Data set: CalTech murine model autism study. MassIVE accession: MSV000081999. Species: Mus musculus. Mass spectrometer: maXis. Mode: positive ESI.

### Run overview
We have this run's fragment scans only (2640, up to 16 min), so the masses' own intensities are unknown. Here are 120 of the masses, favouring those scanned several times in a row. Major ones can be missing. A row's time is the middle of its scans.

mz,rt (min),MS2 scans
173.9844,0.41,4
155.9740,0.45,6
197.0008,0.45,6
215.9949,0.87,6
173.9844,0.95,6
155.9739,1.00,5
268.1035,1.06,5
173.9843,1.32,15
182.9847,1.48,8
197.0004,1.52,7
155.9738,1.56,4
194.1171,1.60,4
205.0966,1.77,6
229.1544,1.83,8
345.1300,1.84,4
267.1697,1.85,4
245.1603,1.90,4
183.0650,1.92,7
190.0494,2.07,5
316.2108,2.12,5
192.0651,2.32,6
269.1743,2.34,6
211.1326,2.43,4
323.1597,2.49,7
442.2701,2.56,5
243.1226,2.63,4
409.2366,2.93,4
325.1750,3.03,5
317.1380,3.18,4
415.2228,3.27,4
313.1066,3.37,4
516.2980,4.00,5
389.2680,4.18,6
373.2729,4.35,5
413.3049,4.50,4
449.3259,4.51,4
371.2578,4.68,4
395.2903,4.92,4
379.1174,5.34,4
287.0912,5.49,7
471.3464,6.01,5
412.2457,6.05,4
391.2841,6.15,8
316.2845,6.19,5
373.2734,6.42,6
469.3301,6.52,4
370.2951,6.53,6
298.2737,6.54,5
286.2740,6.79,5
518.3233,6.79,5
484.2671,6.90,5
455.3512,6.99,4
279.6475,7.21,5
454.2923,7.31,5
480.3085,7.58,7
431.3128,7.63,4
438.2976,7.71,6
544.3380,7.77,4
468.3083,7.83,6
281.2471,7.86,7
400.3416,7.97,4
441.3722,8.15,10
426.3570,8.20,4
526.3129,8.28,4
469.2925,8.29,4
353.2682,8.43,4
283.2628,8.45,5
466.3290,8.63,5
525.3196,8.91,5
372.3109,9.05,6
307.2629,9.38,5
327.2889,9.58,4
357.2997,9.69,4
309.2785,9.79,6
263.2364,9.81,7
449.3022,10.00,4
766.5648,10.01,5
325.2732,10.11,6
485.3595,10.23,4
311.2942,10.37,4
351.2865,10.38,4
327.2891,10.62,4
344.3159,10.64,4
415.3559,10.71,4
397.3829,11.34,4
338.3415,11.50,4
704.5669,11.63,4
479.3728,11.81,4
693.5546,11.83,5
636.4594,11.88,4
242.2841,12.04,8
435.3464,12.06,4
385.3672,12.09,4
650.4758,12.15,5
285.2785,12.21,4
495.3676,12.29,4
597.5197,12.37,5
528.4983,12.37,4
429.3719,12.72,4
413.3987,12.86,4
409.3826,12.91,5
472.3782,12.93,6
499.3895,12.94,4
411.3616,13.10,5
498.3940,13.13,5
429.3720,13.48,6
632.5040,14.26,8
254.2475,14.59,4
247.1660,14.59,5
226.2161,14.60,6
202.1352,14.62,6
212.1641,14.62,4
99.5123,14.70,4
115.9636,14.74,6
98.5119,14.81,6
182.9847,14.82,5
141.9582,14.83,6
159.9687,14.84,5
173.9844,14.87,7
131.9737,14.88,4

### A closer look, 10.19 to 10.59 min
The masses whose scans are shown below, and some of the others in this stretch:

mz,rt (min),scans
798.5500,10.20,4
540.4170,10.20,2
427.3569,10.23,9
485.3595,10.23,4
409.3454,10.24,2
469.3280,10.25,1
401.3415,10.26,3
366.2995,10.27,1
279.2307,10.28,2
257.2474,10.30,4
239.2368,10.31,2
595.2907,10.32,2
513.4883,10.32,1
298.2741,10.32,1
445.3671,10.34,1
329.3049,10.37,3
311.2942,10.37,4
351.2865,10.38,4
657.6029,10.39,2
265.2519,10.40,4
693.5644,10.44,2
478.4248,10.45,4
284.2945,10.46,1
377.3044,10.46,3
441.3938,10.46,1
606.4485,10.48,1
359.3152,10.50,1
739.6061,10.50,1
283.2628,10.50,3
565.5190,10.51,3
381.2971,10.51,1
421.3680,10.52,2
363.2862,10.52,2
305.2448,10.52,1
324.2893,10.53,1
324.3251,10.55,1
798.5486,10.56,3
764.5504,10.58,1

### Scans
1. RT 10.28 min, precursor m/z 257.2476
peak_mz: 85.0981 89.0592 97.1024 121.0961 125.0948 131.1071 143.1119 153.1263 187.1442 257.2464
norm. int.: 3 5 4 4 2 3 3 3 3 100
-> Composition C16H33O2+; not identified further. May be an in-source fragment.

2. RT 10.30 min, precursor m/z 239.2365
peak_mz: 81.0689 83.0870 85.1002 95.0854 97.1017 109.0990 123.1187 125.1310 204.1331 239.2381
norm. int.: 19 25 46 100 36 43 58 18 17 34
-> Ion C16H31O+, likely [M+H-H2O]+ of C16H32O2; structure open. Estimated probability 0.85. Class: Fatty Acyls. A better scan would help confirm this.
Ranked candidates for C16H32O2 [M+H-H2O]+:
Palmitic acid, CCCCCCCCCCCCCCCC(=O)O 42%
2,3-dimethyltetradecanoic acid, CCCCCCCCCCCC(C)C(C)C(=O)O 3%
none of these 55%
Assigned peaks:
239.2381 C16H31O+ (precursor)
97.1017 C7H13+
95.0854 C7H11+
85.1002 C6H13+
81.0689 C6H9+

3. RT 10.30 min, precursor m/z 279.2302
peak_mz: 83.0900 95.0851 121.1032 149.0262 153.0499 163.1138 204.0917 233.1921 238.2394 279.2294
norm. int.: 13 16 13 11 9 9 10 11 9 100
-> Best ion formula, uncertain: C18H31O2+. A better scan would help confirm this.

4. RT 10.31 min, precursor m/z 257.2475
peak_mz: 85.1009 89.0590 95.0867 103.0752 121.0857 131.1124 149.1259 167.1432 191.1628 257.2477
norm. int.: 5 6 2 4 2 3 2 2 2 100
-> Composition C16H33O2+; not identified further. May be an in-source fragment.

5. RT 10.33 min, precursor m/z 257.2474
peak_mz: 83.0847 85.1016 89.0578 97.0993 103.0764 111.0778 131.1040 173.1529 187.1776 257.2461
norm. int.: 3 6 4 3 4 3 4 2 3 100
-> Composition C16H33O2+; not identified further. May be an in-source fragment.

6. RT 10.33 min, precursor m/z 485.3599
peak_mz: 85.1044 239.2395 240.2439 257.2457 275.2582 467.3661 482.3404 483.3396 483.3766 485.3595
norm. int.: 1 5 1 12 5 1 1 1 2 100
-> Best ion formula, uncertain: C29H50NaO4+. This ion alone may not settle the call.

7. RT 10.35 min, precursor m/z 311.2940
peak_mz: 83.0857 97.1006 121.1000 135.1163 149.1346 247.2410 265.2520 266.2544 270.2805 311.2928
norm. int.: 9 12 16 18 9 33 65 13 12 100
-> Ion C20H39O2+, likely [M+H]+ of C20H38O2; structure open. Estimated probability 0.96.
Assigned peaks:
311.2928 C20H39O2+ (precursor)
265.2520 C18H33O+ (loss of C2H6O)
247.2410 C18H31+
135.1163 C10H15+
121.1000 C9H13+
97.1006 C7H13+
83.0857 C6H11+

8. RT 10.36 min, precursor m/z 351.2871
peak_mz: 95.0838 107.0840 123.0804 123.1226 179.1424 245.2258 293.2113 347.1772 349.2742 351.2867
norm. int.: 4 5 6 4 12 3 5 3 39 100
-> Best ion formula, uncertain: C20H40NaO3+. This ion alone may not settle the call.

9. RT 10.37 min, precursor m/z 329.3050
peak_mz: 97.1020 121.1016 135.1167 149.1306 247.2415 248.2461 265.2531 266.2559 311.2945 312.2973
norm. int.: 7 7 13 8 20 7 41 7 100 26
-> Ion C20H41O3+, likely [M+H]+ of C20H40O3; structure open. Estimated probability 1.00. Class: Fatty Acyls.
Ranked candidates for C20H40O3 [M+H]+:
ethyl 12-hydroxyoctadecanoate, CCCCCCC(O)CCCCCCCCCCC(=O)OCC 9%
ethyl 10-hydroxyoctadecanoate, CCCCCCCCC(O)CCCCCCCCC(=O)OCC 7%
ethyl 9-hydroxyoctadecanoate, CCCCCCCCCC(O)CCCCCCCC(=O)OCC 6%
none of these 78%
Assigned peaks:
311.2945 C20H39O2+ (loss of H2O)
247.2415 C18H31+
135.1167 C10H15+
121.1016 C9H13+

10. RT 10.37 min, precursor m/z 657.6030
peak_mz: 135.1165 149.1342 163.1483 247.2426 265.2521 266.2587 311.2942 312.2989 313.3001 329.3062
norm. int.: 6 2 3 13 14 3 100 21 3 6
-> Elutes with scan 9, and together they fit one molecule, C20H40O3, as [M+H]+ there and [2M+H]+ here. The ion is then C40H81O6+.
Assigned peaks:
311.2942 C20H39O2+
265.2521 C18H33O+
135.1165 C10H15+

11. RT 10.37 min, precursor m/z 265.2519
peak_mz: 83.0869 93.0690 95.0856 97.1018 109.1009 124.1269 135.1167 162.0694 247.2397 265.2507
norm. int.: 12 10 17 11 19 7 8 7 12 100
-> Composition C18H33O+; not identified further.

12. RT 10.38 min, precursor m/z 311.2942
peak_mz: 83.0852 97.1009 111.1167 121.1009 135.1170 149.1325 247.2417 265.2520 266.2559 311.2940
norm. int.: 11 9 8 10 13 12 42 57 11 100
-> Elutes with scan 9, and the two masses fit one molecule, C20H40O3, as [M+H]+ there and [M+H-H2O]+ here. That would make the ion C20H39O2+.
Assigned peaks:
311.2940 C20H39O2+ (precursor)
265.2520 C18H33O+ (loss of C2H6O)
247.2417 C18H31+
149.1325 C11H17+
135.1170 C10H15+
121.1009 C9H13+
111.1167 C8H15+
97.1009 C7H13+
83.0852 C6H11+

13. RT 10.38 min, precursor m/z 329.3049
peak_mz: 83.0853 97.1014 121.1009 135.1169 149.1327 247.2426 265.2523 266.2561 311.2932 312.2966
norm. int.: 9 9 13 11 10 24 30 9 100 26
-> Ion C20H41O3+, likely [M+H]+ of C20H40O3; structure open. Estimated probability 1.00. Class: Fatty Acyls.
Ranked candidates for C20H40O3 [M+H]+:
ethyl 12-hydroxyoctadecanoate, CCCCCCC(O)CCCCCCCCCCC(=O)OCC 9%
ethyl 10-hydroxyoctadecanoate, CCCCCCCCC(O)CCCCCCCCC(=O)OCC 7%
ethyl 9-hydroxyoctadecanoate, CCCCCCCCCC(O)CCCCCCCC(=O)OCC 6%
none of these 78%
Assigned peaks:
311.2932 C20H39O2+ (loss of H2O)
265.2523 C18H33O+
149.1327 C11H17+
135.1169 C10H15+
121.1009 C9H13+
97.1014 C7H13+
83.0853 C6H11+

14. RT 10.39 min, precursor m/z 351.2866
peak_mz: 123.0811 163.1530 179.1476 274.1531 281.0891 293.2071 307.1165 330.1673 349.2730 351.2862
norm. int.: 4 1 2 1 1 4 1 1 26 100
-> Appears at about the same time as scan 9, and together they fit one molecule, C20H40O3, as [M+H]+ there and [M+Na]+ here. So this ion is probably C20H40NaO3+.

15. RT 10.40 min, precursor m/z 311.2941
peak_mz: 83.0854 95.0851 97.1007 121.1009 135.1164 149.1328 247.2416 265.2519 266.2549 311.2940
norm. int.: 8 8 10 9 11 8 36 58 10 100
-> Elutes with scan 9, and together they fit one molecule, C20H40O3, as [M+H]+ there and [M+H-H2O]+ here. So this ion is probably C20H39O2+.
Assigned peaks:
311.2940 C20H39O2+ (precursor)
265.2519 C18H33O+ (loss of C2H6O)
247.2416 C18H31+
149.1328 C11H17+
135.1164 C10H15+
121.1009 C9H13+
97.1007 C7H13+
95.0851 C7H11+
83.0854 C6H11+

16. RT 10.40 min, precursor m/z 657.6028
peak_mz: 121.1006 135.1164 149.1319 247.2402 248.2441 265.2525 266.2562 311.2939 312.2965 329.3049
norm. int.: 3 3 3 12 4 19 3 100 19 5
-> Appears at about the same time as scan 9, and the two masses fit one molecule, C20H40O3, as [M+H]+ there and [2M+H]+ here. The ion is then C40H81O6+.
Assigned peaks:
329.3049 C20H41O3+
311.2939 C20H39O2+
265.2525 C18H33O+
247.2402 C18H31+

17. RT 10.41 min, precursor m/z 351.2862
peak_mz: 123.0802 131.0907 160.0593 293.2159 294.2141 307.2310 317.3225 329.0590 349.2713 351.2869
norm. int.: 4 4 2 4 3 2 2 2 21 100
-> Appears at about the same time as scan 9, and the two masses fit one molecule, C20H40O3, as [M+H]+ there and [M+Na]+ here. The ion is then C20H40NaO3+.

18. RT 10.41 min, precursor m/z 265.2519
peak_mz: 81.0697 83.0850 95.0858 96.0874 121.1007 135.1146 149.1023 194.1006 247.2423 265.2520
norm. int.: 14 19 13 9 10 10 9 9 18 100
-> Composition C18H33O+; not identified further.

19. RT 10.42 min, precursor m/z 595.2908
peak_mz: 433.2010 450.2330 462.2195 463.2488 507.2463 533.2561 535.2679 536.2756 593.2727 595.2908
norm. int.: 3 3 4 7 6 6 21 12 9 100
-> Best ion formula, uncertain: C35H39N4O5+. Estimated probability 0.60. Class: Tetrapyrroles and derivatives.
Assigned peaks:
595.2908 C35H39N4O5+ (precursor)
535.2679 C33H35N4O3+ (loss of C2H4O2)
433.2010 C28H25N4O+

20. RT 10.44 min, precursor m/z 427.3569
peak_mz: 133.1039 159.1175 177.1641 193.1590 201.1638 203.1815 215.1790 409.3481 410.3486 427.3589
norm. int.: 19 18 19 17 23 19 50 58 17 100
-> No formula scored well. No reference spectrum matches.

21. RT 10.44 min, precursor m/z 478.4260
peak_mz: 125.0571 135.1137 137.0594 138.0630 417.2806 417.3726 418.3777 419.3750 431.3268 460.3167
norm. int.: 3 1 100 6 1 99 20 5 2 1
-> Candidate ion formulas, none certain: C30H56NO3+ 0.51. If right, neutral C30H55NO3, [M+H]+. If C30H56NO3+: assigned product ions: 417.3726 C28H49O2+, 137.0594 C8H9O2+. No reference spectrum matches.

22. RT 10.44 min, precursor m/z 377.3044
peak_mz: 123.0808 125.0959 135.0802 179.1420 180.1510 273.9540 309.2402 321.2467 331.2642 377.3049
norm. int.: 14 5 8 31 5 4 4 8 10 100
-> Composition C24H41O3+; not identified further. Estimated probability 0.97.
Ranked candidates for C24H40O3 [M+H]+:
CP 55, CCCCCCC(C)(C)c1ccc(C2CC(O)CCC2CCCO)c(O)c1 7%
CCCCCc1oc(CCCCCCCCC=CC(=O)OCC)c(C)c1C 4%
none of these 89%
Assigned peaks:
377.3049 C24H41O3+ (precursor)
309.2402 C19H33O3+ (loss of C5H8)
179.1420 C12H19O+
135.0802 C9H11O+
125.0959 C8H13O+
123.0808 C8H11O+

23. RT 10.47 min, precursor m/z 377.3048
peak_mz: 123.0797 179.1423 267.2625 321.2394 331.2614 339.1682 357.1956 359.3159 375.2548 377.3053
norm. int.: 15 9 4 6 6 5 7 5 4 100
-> Best ion formula, uncertain: C24H41O3+.

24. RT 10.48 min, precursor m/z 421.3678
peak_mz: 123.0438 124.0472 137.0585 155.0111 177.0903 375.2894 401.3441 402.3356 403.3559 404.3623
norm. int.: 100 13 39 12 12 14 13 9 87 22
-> Ion C27H49O3+, likely [M+H]+ of C27H48O3; structure open. Estimated probability 0.93.
Assigned peaks:
404.3623 C27H48O2+•
403.3559 C27H47O2+ (loss of H2O)
177.0903 C11H13O2+
137.0585 C8H9O2+
123.0438 C7H7O2+

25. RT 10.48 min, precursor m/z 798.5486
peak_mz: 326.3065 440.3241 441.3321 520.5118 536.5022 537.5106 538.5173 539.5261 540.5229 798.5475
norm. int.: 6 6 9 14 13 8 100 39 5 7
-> Likely the lipid PI-Cer 34:0;O3 (C40H80NO12P, [M+H]+). Estimated probability 0.72.
Assigned peaks:
798.5475 C40H81NO12P+ (precursor)
538.5173 C34H68NO3+
536.5022 C34H66NO3+
441.3321 C22H50O6P+

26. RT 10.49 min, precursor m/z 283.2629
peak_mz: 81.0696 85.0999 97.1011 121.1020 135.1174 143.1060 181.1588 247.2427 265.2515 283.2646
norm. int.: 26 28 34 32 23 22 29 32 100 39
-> Composition C18H35O2+; not identified further. Estimated probability 1.00.
Assigned peaks:
283.2646 C18H35O2+ (precursor)
265.2515 C18H33O+ (loss of H2O)
181.1588 C12H21O+
143.1060 C8H15O2+
97.1011 C7H13+
85.0999 C6H13+
81.0696 C6H9+

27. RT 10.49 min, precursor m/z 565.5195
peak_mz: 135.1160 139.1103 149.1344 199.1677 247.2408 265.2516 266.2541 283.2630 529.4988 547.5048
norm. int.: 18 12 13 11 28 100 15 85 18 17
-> Composition C36H69O4+; not identified further. Estimated probability 1.00. Class: Fatty Acyls.
Assigned peaks:
547.5048 C36H67O3+ (loss of H2O)
283.2630 C18H35O2+
265.2516 C18H33O+
247.2408 C18H31+
199.1677 C12H23O2+
139.1103 C9H15O+
135.1160 C10H15+

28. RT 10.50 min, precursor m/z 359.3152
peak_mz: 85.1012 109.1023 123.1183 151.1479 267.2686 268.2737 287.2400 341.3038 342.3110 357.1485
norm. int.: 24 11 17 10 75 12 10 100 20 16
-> Tentatively the lipid MG 18:0 (C21H42O4, [M+H]+). Estimated probability 0.58.
Assigned peaks:
341.3038 C21H41O3+ (loss of H2O)
151.1479 C11H19+
85.1012 C6H13+

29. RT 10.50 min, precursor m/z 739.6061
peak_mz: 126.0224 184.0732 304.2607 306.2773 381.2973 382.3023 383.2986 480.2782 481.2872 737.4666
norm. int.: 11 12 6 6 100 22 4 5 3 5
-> Comes out with scan 28, and together they fit one molecule, C21H42O4, as [M+H]+ there and [2M+Na]+ here. The ion is then C42H84NaO8+.

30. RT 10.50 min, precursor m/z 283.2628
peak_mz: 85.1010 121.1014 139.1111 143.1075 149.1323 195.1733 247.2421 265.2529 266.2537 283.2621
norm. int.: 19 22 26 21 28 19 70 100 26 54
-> Ion C18H35O2+, likely [M+H]+ of C18H34O2; structure open.

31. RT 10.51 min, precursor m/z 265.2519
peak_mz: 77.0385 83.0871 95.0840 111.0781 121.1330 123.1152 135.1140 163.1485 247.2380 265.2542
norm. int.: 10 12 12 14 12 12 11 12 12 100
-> No formula scored well. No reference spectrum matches.

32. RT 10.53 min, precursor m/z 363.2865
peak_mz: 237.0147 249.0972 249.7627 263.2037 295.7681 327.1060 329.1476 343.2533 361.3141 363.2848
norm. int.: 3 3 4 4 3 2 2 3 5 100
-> No formula scored well. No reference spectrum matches.

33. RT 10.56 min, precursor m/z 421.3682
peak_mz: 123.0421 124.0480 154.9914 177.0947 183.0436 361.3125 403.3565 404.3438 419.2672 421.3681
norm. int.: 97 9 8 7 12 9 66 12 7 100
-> Best ion formula, uncertain: C27H49O3+. A better scan would help confirm this.

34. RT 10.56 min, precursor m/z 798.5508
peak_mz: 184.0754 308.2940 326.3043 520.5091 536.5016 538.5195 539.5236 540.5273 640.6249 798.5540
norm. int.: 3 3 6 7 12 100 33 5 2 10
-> Composition C40H81NO12P+; not identified further.

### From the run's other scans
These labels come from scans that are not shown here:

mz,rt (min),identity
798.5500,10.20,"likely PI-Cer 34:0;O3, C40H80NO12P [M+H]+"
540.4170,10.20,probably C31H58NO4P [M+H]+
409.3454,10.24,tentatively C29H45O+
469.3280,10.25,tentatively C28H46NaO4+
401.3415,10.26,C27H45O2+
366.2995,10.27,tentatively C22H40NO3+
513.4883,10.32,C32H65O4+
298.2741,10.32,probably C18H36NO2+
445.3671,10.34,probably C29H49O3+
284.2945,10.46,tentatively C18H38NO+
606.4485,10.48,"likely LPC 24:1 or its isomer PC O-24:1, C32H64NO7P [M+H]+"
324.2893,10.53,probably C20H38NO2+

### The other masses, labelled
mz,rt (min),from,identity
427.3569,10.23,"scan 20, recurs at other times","unassigned (perhaps background, or a peak's tail)"
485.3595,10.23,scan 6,tentatively C29H50NaO4+
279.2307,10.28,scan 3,tentatively C18H31O2+
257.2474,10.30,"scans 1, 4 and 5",probably C16H33O2+
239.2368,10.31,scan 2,probably C16H32O2 [M+H-H2O]+
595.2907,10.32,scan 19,tentatively C35H39N4O5+
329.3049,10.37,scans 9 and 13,probably C20H40O3 [M+H]+
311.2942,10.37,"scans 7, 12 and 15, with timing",probably [M+H-H2O]+ of the molecule that gives 329.3049 (C20H40O3)
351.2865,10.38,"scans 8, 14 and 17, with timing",probably [M+Na]+ of the molecule that gives 329.3049 (C20H40O3)
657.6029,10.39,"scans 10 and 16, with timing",probably [2M+H]+ of the molecule that gives 329.3049 (C20H40O3)
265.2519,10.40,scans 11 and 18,probably C18H33O+
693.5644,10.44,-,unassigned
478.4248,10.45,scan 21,unassigned
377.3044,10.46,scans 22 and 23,C24H41O3+
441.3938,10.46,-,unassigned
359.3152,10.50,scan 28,"tentatively MG 18:0, C21H42O4 [M+H]+"
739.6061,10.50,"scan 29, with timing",probably [2M+Na]+ of the molecule that gives 359.3152 (tentatively MG 18:0)
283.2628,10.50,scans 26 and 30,probably C18H34O2 [M+H]+
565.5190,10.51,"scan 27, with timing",probably [2M+H]+ of the molecule that gives 283.2628 (C18H34O2)
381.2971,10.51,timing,probably [M+Na]+ of the molecule that gives 359.3152 (tentatively MG 18:0)
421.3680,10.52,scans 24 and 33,probably C27H48O3 [M+H]+
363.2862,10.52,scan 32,unassigned
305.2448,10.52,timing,probably [M+Na]+ of the molecule that gives 283.2628 (C18H34O2)
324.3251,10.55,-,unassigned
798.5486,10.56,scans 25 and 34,"likely PI-Cer 34:0;O3, C40H80NO12P [M+H]+"
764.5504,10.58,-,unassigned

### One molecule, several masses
- At 10.37 min, 4 masses probably come from one molecule, C20H40O3: 329.3049 [M+H]+, 351.2865 [M+Na]+, 311.2942 [M+H-H2O]+ and 657.6029 [2M+H]+.
- At 10.50 min, 3 masses probably come from one molecule, tentatively MG 18:0 (C21H42O4): 359.3152 [M+H]+, 381.2971 [M+Na]+ and 739.6061 [2M+Na]+.
- At 10.50 min, 3 masses probably come from one molecule, C18H34O2: 283.2628 [M+H]+, 305.2448 [M+Na]+ and 565.5190 [2M+H]+.